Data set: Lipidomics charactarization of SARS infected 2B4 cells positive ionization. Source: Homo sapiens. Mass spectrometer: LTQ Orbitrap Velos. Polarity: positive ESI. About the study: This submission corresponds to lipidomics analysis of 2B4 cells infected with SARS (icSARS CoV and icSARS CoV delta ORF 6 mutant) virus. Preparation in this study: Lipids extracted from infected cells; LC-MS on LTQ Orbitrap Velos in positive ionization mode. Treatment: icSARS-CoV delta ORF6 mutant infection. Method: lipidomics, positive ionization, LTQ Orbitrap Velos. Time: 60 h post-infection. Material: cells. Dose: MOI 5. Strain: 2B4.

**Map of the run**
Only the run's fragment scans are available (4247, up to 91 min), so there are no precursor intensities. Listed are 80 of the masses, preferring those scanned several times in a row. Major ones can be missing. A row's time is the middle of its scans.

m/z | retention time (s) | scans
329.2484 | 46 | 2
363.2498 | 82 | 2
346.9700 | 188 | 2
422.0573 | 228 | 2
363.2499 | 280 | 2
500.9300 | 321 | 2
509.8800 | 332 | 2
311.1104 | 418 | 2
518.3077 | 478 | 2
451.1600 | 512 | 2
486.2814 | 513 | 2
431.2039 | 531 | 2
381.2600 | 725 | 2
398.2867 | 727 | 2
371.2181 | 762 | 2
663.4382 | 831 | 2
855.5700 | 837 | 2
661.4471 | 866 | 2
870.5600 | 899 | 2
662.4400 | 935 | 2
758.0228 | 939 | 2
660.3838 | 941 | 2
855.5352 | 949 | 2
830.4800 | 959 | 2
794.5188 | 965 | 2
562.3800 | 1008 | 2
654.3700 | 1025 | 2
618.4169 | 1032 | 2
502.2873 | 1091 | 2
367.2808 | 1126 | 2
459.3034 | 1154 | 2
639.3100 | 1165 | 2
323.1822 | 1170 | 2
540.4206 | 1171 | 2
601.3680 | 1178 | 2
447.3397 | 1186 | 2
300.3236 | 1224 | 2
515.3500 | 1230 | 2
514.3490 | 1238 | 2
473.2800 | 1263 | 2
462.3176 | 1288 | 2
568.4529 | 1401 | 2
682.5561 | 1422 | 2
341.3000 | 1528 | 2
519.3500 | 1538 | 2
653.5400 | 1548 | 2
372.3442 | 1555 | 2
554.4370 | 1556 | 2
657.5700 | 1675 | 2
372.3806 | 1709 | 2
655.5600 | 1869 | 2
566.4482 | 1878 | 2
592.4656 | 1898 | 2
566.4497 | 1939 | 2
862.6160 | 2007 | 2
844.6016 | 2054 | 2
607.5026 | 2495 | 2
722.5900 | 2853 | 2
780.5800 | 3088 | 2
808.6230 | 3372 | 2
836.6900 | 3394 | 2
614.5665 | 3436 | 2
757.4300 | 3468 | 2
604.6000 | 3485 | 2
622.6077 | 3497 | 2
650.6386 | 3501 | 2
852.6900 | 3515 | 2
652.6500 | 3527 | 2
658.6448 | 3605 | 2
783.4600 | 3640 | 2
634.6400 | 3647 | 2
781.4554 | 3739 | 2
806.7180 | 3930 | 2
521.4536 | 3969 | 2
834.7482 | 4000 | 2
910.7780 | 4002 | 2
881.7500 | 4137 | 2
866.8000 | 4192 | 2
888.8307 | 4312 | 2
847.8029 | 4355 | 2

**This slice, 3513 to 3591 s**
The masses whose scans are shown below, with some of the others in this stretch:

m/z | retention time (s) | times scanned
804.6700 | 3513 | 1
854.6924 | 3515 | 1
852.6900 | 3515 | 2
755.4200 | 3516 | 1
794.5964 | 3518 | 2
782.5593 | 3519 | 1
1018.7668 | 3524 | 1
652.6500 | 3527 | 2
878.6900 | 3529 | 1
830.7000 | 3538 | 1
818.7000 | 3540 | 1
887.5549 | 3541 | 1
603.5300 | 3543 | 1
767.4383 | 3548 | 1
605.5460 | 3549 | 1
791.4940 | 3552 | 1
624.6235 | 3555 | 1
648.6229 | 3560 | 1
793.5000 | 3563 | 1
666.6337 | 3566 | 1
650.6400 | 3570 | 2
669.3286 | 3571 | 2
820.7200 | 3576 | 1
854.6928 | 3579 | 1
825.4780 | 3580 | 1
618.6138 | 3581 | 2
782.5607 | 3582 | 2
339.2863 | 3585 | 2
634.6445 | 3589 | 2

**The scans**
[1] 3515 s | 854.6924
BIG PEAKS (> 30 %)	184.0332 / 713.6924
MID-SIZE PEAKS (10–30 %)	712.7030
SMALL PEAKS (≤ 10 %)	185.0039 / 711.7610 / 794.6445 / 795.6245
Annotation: Likely formula C50H96NO7P ([M+H]+, ion C50H97NO7P+). A better scan would help confirm this.

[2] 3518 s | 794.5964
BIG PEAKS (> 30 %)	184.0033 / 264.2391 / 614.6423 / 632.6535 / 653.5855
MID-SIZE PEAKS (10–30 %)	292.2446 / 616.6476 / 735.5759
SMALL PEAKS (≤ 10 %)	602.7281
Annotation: Ion formula C46H85NO7P+; adduct and structure open. A better scan would help confirm this. Some main peaks are unassigned, so the spectrum may be mixed.

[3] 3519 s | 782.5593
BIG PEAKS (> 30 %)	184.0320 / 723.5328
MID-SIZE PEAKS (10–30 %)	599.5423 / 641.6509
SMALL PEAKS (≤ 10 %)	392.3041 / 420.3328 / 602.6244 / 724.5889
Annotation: Ion formula C42H82NNaO8P+; adduct and structure open. A better scan would help confirm this.

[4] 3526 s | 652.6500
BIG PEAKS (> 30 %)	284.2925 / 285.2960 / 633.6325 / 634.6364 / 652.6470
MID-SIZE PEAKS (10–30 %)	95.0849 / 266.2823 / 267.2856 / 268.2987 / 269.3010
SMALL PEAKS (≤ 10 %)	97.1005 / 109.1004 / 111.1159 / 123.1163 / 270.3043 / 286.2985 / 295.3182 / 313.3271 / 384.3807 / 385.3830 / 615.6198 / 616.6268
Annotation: Reads as inorganic or metal-containing ion. A better scan would help confirm this.

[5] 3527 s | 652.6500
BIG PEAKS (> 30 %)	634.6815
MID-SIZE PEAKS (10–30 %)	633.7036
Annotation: Reads as inorganic or metal-containing ion.

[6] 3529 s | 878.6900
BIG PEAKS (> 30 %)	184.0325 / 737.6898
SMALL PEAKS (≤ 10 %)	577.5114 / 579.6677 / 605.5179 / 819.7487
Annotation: Best ion formula, uncertain: C52H97NO7P+. A better scan would help confirm this.

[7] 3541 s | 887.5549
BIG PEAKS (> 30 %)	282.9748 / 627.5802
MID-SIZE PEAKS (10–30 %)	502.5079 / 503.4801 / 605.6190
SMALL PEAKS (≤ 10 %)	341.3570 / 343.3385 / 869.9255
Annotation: Likely formula C47H83O13P ([M+H]+, ion C47H84O13P+). A better scan would help confirm this.

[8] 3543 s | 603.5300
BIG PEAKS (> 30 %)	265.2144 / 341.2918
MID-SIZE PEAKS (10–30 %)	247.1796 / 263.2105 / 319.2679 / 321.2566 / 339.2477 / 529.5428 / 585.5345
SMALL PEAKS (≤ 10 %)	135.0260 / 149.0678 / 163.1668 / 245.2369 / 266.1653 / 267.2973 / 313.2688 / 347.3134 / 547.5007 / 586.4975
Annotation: Ion formula C39H71O4+; adduct and structure open. A better scan would help confirm this.

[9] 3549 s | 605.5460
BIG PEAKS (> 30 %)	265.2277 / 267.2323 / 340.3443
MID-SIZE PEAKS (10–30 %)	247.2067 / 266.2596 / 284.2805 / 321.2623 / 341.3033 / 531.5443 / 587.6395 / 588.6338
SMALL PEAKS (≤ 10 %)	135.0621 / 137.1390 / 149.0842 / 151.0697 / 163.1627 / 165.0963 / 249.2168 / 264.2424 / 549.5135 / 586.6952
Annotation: Ion formula C39H73O4+; adduct and structure open. A better scan would help confirm this.

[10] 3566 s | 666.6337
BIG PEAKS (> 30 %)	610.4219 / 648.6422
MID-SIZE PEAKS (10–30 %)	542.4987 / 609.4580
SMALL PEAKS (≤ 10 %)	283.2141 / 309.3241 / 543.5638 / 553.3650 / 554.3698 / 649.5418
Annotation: Best ion formula, uncertain: C42H84NO4+. Some main peaks are unassigned, so the spectrum may be mixed.

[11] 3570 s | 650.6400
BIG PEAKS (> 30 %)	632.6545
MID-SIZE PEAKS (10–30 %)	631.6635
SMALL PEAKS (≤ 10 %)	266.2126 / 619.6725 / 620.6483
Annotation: Reads as inorganic or metal-containing ion.

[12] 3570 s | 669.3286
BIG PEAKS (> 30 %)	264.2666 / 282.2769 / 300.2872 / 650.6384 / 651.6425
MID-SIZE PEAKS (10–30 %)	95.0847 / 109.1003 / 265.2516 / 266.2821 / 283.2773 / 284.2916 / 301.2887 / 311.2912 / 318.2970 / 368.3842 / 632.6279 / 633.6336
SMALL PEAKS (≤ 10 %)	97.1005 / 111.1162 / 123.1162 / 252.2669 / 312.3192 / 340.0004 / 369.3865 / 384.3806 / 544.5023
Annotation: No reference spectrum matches. No confident formula. Fragments with one fitting formula: 123.1162 C9H15+, 109.1003 C8H13+, 97.1005 C7H13+, 95.0847 C7H11+.

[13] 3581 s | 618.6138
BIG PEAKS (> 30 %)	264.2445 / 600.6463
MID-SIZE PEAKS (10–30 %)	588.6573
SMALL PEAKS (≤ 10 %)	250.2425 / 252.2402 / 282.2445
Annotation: Ion formula C41H80NO2+; adduct and structure open. A better scan would help confirm this. Some main peaks are unassigned, so the spectrum may be mixed.

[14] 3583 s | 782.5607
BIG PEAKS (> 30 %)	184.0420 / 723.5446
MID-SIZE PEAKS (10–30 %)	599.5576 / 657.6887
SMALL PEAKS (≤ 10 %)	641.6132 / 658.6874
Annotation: Best ion formula, uncertain: C42H82NNaO8P+. Some main peaks are unassigned, so the spectrum may be mixed.

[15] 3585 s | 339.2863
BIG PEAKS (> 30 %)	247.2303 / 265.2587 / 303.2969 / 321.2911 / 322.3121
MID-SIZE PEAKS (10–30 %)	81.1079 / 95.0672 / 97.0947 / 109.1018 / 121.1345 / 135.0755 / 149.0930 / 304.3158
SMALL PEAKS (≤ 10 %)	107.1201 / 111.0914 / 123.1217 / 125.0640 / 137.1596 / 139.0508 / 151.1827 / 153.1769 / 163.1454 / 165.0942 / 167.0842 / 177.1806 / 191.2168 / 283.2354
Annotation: Ion formula C21H39O3+; adduct and structure open. A better scan would help confirm this. Some main peaks are unassigned, so the spectrum may be mixed.

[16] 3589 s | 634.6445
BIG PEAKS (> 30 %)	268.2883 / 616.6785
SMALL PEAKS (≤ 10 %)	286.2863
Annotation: Ion formula C42H84NO2+; adduct and structure open. A better scan would help confirm this. Some main peaks are unassigned, so the spectrum may be mixed.

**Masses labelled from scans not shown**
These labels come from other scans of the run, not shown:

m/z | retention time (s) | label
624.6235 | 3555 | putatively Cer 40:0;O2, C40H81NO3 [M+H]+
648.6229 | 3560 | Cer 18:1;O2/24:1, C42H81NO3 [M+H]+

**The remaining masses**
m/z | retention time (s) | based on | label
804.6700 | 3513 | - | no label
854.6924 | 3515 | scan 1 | probably C50H96NO7P [M+H]+
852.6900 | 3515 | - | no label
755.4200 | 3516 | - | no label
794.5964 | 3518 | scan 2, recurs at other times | probably C46H85NO7P+ (the spectrum may be mixed) (perhaps background, or a peak's tail)
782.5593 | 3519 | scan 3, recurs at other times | probably C42H82NNaO8P+ (perhaps background, or a peak's tail)
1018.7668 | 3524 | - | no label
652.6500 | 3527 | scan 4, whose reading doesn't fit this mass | no label
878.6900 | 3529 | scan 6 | tentatively C52H97NO7P+
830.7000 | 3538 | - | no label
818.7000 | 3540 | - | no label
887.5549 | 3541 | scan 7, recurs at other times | probably C47H83O13P [M+H]+ (perhaps background, or a peak's tail)
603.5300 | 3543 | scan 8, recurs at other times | probably C39H71O4+ (perhaps background, or a peak's tail)
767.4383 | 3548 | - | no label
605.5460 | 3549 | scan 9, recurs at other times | probably C39H73O4+ (perhaps background, or a peak's tail)
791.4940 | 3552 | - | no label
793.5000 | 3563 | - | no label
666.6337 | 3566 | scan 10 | tentatively C42H84NO4+ (the spectrum may be mixed)
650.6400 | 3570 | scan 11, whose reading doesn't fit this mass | no label
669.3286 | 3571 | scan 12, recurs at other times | no label (perhaps background, or a peak's tail)
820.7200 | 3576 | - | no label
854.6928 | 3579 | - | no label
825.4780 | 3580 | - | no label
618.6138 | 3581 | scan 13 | probably C41H80NO2+ (the spectrum may be mixed)
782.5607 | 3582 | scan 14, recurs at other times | tentatively C42H82NNaO8P+ (the spectrum may be mixed) (perhaps background, or a peak's tail)
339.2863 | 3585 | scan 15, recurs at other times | probably C21H39O3+ (the spectrum may be mixed) (perhaps background, or a peak's tail)
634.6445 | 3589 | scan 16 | probably C42H84NO2+ (the spectrum may be mixed)